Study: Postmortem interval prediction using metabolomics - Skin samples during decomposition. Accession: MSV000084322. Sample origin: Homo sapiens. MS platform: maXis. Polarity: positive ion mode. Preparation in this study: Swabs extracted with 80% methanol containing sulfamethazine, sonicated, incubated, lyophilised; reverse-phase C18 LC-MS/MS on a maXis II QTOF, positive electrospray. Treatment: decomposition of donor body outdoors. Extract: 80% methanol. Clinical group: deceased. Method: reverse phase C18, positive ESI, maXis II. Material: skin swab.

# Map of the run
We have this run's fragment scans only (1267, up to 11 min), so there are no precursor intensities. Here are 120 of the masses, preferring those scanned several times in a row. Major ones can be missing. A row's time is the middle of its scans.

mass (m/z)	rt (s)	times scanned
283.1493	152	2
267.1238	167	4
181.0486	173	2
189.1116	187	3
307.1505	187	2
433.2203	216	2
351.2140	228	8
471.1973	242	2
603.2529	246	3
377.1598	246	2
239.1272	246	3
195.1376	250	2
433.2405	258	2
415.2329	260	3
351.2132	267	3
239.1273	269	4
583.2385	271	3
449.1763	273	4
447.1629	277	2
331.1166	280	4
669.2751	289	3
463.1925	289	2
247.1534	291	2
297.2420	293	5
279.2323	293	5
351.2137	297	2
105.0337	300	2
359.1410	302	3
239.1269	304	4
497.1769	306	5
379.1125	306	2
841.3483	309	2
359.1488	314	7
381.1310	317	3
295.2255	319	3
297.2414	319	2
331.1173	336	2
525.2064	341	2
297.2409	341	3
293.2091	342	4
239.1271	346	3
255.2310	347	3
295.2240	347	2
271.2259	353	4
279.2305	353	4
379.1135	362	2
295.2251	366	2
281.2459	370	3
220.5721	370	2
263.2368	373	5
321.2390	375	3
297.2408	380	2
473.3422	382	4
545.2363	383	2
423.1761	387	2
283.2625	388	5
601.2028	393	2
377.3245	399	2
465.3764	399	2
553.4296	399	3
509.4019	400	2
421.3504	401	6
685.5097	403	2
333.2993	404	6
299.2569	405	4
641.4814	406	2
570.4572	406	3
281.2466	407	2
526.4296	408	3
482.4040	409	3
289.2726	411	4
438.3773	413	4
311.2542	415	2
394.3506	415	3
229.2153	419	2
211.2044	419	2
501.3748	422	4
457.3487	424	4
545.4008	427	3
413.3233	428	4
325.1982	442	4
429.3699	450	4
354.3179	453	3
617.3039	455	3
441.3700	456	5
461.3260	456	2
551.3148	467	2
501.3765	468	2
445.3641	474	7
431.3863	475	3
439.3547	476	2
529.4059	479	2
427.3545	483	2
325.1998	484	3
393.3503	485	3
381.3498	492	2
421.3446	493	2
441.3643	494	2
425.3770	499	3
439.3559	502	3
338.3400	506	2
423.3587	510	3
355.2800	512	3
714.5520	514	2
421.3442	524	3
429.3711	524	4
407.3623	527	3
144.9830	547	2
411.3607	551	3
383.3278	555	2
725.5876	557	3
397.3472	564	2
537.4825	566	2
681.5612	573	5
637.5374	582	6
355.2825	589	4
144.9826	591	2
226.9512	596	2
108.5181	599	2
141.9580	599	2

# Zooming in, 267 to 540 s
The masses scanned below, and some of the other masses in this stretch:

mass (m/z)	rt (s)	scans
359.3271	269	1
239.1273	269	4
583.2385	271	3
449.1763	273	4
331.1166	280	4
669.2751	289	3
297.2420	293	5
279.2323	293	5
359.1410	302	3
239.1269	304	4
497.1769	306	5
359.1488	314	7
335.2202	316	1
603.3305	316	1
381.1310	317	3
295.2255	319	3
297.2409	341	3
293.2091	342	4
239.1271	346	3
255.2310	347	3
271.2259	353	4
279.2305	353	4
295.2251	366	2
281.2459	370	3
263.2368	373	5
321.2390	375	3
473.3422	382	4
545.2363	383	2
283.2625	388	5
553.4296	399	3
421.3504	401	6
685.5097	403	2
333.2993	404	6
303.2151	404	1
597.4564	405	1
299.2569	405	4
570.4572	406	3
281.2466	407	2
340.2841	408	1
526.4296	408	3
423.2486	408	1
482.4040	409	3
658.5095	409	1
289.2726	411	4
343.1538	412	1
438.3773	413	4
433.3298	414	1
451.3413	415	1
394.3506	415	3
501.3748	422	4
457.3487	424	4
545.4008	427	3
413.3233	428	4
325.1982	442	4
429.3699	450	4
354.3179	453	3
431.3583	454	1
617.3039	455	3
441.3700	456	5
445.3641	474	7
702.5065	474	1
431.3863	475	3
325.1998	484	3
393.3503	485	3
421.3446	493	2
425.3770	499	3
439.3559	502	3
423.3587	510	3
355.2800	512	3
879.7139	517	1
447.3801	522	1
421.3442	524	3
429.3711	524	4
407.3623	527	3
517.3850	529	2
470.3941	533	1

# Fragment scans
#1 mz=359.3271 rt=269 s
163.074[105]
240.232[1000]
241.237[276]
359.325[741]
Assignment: Likely formula C20H43N2O3 ([M]+, ion C20H43N2O3+). A better scan would help confirm this. Estimated probability 0.78.
Fragment ions: 240.232: C15H30NO+ | 359.325: precursor
Chance of each structure for C20H43N2O3 [M]+: CCCCCCCCCCCC(=O)NCCC[N+](C)(C)CC(O)CO, p=0.38 | other, p=0.62

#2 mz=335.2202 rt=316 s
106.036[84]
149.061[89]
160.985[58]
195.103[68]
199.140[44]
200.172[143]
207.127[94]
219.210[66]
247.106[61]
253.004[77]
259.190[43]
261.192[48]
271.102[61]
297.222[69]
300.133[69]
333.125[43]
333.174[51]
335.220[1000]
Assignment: Best ion formula, uncertain: C20H31O4+. A better scan would help confirm this.

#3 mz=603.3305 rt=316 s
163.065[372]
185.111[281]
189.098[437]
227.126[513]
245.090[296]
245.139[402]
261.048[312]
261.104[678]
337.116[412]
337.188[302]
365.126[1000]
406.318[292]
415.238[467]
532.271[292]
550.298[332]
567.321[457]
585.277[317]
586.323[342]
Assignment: Best ion formula, uncertain: C30H51O12+. A better scan would help confirm this. Some main peaks are unassigned, so the spectrum may be mixed.

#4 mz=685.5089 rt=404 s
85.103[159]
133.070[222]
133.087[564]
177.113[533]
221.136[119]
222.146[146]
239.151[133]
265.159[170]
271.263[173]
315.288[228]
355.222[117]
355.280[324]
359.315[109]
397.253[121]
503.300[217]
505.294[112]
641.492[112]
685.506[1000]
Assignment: Best ion formula, uncertain: C35H73O12+.

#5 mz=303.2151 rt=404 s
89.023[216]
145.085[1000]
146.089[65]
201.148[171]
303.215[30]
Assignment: Likely dibutyl 2-butoxybutanedioate, CCCCOC(=O)CC(OCCCC)C(=O)OCCCC (C16H30O5, [M+H]+). Estimated probability 0.72.
Fragment ions: 89.023: C3H5O3+ | 145.085: C7H13O3+ | 201.148: C11H21O3+ | 303.215: precursor
Chance of each structure for C16H30O5 [M+H]+: dibutyl 2-butoxybutanedioate, CCCCOC(=O)CC(OCCCC)C(=O)OCCCC, p=0.72 | bis(2-methylpropyl) 2-(2-methylpropoxy)butanedioate, CC(C)COC(=O)CC(OCC(C)C)C(=O)OCC(C)C, p=0.03 | other, p=0.25

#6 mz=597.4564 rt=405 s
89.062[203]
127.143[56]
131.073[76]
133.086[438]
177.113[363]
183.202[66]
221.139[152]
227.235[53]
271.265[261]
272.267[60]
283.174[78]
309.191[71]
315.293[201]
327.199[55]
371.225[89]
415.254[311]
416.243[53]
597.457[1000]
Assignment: Best ion formula, uncertain: C31H65O10+. Estimated probability 0.54.
Fragment ions: 133.086: C6H13O3+ | 177.113: C8H17O4+ | 221.139: C10H21O5+ | 227.235: C15H31O+ | 271.265: C17H35O2+ | 283.174: C12H27O7+ | 309.191: C14H29O7+ | 315.293: C19H39O3+ | 371.225: C16H35O9+ | 415.254: C18H39O10+ | 597.457: precursor
Chance of each structure for C31H64O10 [M+H]+: CCCCCCCCCCCCCOCCOCCOCCOCCOCCOCCOCCOCCOCCO, p=0.24 | CC(C)CCCCCCCCCCOCCOCCOCCOCCOCCOCCOCCOCCOCCO, p=0.06 | CCCCCCCCCCC(C)COCCOCCOCCOCCOCCOCCOCCOCCOCCO, p=0.03 | other, p=0.67

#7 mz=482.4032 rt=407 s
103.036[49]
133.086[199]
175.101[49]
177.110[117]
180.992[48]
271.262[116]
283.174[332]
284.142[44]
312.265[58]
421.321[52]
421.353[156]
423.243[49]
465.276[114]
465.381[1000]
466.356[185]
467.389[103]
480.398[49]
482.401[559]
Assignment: Best ion formula, uncertain: C25H56NO7+. Another ion of the same compound would help confirm this. Estimated probability 0.77.
Fragment ions: 283.174: C12H27O7+ | 421.353: C23H49O6+ loss of C2H7NO | 465.381: C25H53O7+ loss of NH3 | 482.401: precursor

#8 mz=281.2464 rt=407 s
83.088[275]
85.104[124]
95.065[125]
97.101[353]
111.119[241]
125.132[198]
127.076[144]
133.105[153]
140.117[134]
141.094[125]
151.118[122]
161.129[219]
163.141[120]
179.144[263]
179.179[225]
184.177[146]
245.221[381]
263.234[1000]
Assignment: Small ions: 125.132 C9H17+, 97.101 C7H13+. No confident formula. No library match.

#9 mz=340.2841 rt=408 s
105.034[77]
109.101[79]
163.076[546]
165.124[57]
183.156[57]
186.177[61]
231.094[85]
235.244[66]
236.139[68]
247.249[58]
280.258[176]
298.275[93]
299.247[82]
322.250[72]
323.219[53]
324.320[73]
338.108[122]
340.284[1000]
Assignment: Best ion formula, uncertain: C20H38NO3+. Estimated probability 0.58.
Fragment ions: 105.034: C7H5O+ | 109.101: C8H13+ | 163.076: C10H11O2+ | 235.244: C17H31+ | 298.275: C18H36NO2+ loss of C2H2O | 340.284: precursor

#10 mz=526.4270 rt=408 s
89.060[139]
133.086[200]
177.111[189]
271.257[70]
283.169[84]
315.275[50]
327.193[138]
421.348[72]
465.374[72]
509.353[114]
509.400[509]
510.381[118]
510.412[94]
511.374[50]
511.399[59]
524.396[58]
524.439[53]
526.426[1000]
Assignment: Likely formula C27H56O8 ([M+NH4]+, ion C27H60NO8+). Estimated probability 0.85. Class: Organooxygen compounds. A better scan would help confirm this.
Fragment ions: 465.374: C25H53O7+ loss of C2H7NO | 509.400: C27H57O8+ loss of NH3 | 526.426: precursor
Chance of each structure for C27H56O8 [M+NH4]+: CCCCCCCCCCCCCOCCOCCOCCOCCOCCOCCOCCO, p=0.18 | CC(C)CCCCCCCCCCOCCOCCOCCOCCOCCOCCOCCO, p=0.13 | other, p=0.69

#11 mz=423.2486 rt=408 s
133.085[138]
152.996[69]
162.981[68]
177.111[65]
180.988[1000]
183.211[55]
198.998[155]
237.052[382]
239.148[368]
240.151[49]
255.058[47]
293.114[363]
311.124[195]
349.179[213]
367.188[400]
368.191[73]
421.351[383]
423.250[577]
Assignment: Likely dibutyl 2-dibutoxyphosphorylbutanedioate, CCCCOC(=O)CC(C(=O)OCCCC)P(=O)(OCCCC)OCCCC (C20H39O7P, [M+H]+). Estimated probability 0.74.
Fragment ions: 133.085: C6H13O3+ | 152.996: C3H6O5P+ | 177.111: C8H17O4+ | 180.988: C4H6O6P+ | 183.211: C13H27+ | 198.998: C4H8O7P+ | 237.052: C8H14O6P+ | 293.114: C12H22O6P+ | 311.124: C12H24O7P+ | 349.179: C16H30O6P+ loss of C4H10O | 367.188: C16H32O7P+ loss of C4H8 | 423.250: precursor
Chance of each structure for C20H39O7P [M+H]+: dibutyl 2-dibutoxyphosphorylbutanedioate, CCCCOC(=O)CC(C(=O)OCCCC)P(=O)(OCCCC)OCCCC, p=0.74 | other, p=0.26

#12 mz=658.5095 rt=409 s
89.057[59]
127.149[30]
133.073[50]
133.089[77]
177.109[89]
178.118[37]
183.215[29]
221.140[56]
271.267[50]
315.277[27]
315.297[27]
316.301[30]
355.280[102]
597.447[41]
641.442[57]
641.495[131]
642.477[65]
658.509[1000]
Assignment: Best ion formula, uncertain: C33H72NO11+. A better scan would help confirm this.

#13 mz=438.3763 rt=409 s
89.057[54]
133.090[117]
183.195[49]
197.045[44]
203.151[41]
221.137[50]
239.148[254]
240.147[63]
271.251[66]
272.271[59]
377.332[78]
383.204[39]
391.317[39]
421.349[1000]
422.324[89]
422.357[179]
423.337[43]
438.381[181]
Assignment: Likely formula C23H48O6 ([M+NH4]+, ion C23H52NO6+). A better scan would help confirm this. Estimated probability 0.72.
Fragment ions: 239.148: C10H23O6+ | 421.349: C23H49O6+ loss of NH3 | 438.381: precursor
Chance of each structure for C23H48O6 [M+NH4]+: 2-[2-[2-[2-(2-tridecoxyethoxy)ethoxy]ethoxy]ethoxy]ethanol, CCCCCCCCCCCCCOCCOCCOCCOCCOCCO, p=0.10 | CC(C)CCCCCCCCCCOCCOCCOCCOCCOCCO, p=0.03 | other, p=0.87

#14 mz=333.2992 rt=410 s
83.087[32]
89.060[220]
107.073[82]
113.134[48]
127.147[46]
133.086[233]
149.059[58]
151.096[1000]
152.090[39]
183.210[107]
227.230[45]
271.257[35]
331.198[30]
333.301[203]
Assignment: [M+H]+ of C19H40O4; a weak lead is 2-[2-(2-tridecoxyethoxy)ethoxy]ethanol, CCCCCCCCCCCCCOCCOCCOCCO or something close to it. Estimated probability 0.51. Class: Organooxygen compounds.
Fragment ions: 113.134: C8H17+ | 127.147: C9H19+ | 151.096: C6H15O4+ | 183.210: C13H27+ | 333.301: precursor
Chance of each structure for C19H40O4 [M+H]+: 2-[2-(2-tridecoxyethoxy)ethoxy]ethanol, CCCCCCCCCCCCCOCCOCCOCCO, p=0.41 | other, p=0.59

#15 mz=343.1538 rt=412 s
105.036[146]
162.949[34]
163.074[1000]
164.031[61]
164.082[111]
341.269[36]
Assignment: Composition C20H23O5+; not identified further. A better scan would help confirm this. Some main peaks are unassigned, so the spectrum may be mixed.

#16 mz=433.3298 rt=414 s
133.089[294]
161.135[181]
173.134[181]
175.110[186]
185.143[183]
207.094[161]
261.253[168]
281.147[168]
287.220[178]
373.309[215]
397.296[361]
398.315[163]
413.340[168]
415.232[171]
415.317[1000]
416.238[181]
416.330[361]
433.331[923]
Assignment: Best ion formula, uncertain: C27H45O4+. Some main peaks are unassigned, so the spectrum may be mixed.

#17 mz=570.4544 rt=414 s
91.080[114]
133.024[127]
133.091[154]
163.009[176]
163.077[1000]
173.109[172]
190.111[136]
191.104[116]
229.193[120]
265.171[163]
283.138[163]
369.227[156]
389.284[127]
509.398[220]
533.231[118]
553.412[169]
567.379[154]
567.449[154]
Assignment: Best ion formula, uncertain: C29H64NO9+. A better scan would help confirm this.

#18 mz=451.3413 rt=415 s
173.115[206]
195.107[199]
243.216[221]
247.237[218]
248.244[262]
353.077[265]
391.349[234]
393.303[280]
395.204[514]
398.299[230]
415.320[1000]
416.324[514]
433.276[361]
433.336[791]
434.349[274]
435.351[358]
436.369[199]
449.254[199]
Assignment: Best ion formula, uncertain: C27H47O5+.

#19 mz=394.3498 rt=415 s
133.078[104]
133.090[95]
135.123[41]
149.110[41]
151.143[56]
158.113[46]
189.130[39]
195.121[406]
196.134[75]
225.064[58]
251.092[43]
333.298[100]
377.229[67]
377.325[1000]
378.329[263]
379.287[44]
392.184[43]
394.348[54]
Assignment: Likely formula C21H44O5 ([M+NH4]+, ion C21H48NO5+). A better scan would help confirm this. Estimated probability 0.91.
Fragment ions: 195.121: C8H19O5+ | 333.298: C19H41O4+ loss of C2H7NO | 377.325: C21H45O5+ loss of NH3
Chance of each structure for C21H44O5 [M+NH4]+: 2-[2-[2-(2-tridecoxyethoxy)ethoxy]ethoxy]ethanol, CCCCCCCCCCCCCOCCOCCOCCOCCO, p=0.21 | 2-[2-[2-[2-(11-methyldodecoxy)ethoxy]ethoxy]ethoxy]ethanol, CC(C)CCCCCCCCCCOCCOCCOCCOCCO, p=0.09 | CCCCCCCCCC(C)CCOCCOCCOCCOCCO (in silico), p=0.03 | other, p=0.67

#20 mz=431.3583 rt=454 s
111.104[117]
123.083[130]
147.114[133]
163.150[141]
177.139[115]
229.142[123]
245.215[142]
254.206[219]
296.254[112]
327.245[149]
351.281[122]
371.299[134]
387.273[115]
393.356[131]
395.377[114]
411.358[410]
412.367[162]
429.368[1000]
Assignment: Small ions: 163.150 C12H19+. No confident formula. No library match.

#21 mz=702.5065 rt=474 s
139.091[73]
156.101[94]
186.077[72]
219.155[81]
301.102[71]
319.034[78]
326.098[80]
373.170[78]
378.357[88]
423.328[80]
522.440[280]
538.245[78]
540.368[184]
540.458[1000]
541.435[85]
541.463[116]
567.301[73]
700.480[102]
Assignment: Neutral losses: C6H10O5 to 540.458, C6H12O6 to 522.440. No confident formula. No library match.

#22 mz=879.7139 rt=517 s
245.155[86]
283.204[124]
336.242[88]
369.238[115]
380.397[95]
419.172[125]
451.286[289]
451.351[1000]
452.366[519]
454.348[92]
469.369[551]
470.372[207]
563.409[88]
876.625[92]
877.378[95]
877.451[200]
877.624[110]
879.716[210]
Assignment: Best ion formula, uncertain: C58H96NaO4+. A better scan would help confirm this. Estimated probability 0.86.
Fragment ions: 245.155: C16H21O2+ | 369.238: C22H34NaO3+ | 451.351: C29H48NaO2+ | 879.716: precursor

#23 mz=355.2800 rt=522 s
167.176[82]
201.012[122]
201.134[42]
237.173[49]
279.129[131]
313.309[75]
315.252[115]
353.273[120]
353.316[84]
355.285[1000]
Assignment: Best ion formula, uncertain: C21H39O4+. A better scan would help confirm this.

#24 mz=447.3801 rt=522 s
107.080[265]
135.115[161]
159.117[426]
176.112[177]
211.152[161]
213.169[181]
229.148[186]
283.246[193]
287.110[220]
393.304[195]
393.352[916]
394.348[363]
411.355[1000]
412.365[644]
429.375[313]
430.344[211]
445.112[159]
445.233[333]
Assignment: Best ion formula, uncertain: C29H51O3+. A better scan would help confirm this. Some main peaks are unassigned, so the spectrum may be mixed.

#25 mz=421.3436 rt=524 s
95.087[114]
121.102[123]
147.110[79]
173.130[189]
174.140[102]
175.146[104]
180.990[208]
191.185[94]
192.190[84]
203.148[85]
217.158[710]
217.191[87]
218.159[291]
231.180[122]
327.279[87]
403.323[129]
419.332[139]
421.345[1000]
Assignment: Composition C30H45O+; not identified further. A better scan would help confirm this.

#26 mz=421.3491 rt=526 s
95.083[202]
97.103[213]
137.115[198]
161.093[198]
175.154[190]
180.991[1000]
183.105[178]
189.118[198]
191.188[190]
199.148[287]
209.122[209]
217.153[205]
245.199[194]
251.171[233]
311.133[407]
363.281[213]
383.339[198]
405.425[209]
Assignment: Best ion formula, uncertain: C30H45O+. A better scan would help confirm this. Some main peaks are unassigned, so the spectrum may be mixed.

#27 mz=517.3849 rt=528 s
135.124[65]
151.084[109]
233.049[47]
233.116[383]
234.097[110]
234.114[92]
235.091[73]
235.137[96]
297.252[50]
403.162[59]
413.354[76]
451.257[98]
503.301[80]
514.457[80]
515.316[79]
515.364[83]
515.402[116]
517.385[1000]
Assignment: Composition C30H54NaO5+; not identified further. A better scan would help confirm this.

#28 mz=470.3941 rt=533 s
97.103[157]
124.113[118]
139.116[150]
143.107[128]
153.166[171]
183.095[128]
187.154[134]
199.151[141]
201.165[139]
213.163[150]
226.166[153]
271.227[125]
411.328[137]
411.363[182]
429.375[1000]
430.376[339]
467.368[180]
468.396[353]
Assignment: Small ions: 153.166 C11H21+, 124.113 C8H14N+, 97.103 C7H13+. No confident formula. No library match.

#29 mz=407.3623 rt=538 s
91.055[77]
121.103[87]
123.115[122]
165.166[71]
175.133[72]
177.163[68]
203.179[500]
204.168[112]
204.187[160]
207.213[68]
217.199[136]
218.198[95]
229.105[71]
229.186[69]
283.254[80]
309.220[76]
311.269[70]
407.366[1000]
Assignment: Best ion formula, uncertain: C30H47+. A better scan would help confirm this.

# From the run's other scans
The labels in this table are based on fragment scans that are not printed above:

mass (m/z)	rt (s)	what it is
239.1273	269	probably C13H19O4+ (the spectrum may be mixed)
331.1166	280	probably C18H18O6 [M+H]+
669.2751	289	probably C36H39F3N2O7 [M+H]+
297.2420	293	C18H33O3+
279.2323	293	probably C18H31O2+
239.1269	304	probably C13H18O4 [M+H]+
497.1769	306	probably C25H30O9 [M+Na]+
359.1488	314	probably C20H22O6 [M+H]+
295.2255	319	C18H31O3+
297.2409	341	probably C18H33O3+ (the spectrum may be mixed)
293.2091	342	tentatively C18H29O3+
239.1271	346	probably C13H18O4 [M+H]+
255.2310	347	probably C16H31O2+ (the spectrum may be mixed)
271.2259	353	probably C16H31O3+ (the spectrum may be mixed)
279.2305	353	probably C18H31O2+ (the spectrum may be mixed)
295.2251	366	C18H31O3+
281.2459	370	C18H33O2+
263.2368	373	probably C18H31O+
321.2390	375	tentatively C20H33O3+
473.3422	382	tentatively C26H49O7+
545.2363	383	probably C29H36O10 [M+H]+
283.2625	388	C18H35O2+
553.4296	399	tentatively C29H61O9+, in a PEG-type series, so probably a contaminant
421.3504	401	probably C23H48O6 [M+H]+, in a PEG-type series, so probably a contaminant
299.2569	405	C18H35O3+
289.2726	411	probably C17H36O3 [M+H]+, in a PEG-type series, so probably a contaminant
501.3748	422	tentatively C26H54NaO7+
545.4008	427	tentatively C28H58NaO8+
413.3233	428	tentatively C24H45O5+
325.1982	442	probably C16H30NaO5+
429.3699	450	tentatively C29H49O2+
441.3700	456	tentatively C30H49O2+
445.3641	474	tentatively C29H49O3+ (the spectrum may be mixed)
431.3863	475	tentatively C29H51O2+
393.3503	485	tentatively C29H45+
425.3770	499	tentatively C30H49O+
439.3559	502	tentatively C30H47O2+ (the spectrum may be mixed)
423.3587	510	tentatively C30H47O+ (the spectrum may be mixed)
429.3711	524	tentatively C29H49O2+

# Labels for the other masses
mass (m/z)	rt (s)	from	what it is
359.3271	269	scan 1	probably C20H43N2O3 [M]+
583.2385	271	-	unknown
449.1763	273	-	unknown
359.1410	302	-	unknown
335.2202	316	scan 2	tentatively C20H31O4+
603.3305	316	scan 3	tentatively C30H51O12+ (the spectrum may be mixed)
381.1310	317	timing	probably [M+Na]+ of the molecule that gives 359.1488 (C20H22O6)
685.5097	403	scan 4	tentatively C35H73O12+, in a PEG-type series, so probably a contaminant
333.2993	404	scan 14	tentatively 2-[2-(2-tridecoxyethoxy)ethoxy]ethanol or an isomer, C19H40O4 [M+H]+, usually a lab contaminant
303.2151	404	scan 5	likely dibutyl 2-butoxybutanedioate, C16H30O5 [M+H]+, usually a lab contaminant
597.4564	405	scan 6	tentatively C31H65O10+, in a PEG-type series, so probably a contaminant
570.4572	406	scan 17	tentatively C29H64NO9+, in a PEG-type series, so probably a contaminant
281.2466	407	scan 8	unknown
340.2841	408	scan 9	tentatively C20H38NO3+
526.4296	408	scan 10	probably C27H56O8 [M+NH4]+, in a PEG-type series, so probably a contaminant
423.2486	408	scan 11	likely dibutyl 2-dibutoxyphosphorylbutanedioate, C20H39O7P [M+H]+, usually a lab contaminant
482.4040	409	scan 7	tentatively C25H56NO7+, in a PEG-type series, so probably a contaminant
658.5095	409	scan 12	tentatively C33H72NO11+
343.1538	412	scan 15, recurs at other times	probably C20H23O5+ (the spectrum may be mixed) (perhaps background, or a peak's tail)
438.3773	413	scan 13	probably C23H48O6 [M+NH4]+, in a PEG-type series, so probably a contaminant
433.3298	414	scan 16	tentatively C27H45O4+ (the spectrum may be mixed)
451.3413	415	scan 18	tentatively C27H47O5+
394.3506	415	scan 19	probably C21H44O5 [M+NH4]+, in a PEG-type series, so probably a contaminant
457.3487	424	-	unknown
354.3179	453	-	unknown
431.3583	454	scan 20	unknown
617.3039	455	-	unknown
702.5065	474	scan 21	unknown
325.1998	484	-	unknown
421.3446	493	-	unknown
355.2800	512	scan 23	tentatively C21H39O4+
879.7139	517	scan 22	tentatively C58H96NaO4+
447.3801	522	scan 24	tentatively C29H51O3+ (the spectrum may be mixed)
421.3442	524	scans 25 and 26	probably C30H45O+
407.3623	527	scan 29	tentatively C30H47+
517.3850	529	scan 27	probably C30H54NaO5+
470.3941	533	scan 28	unknown

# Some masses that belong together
- At 314 s, 2 masses probably come from one molecule, C20H22O6: 359.1488 [M+H]+ and 381.1310 [M+Na]+.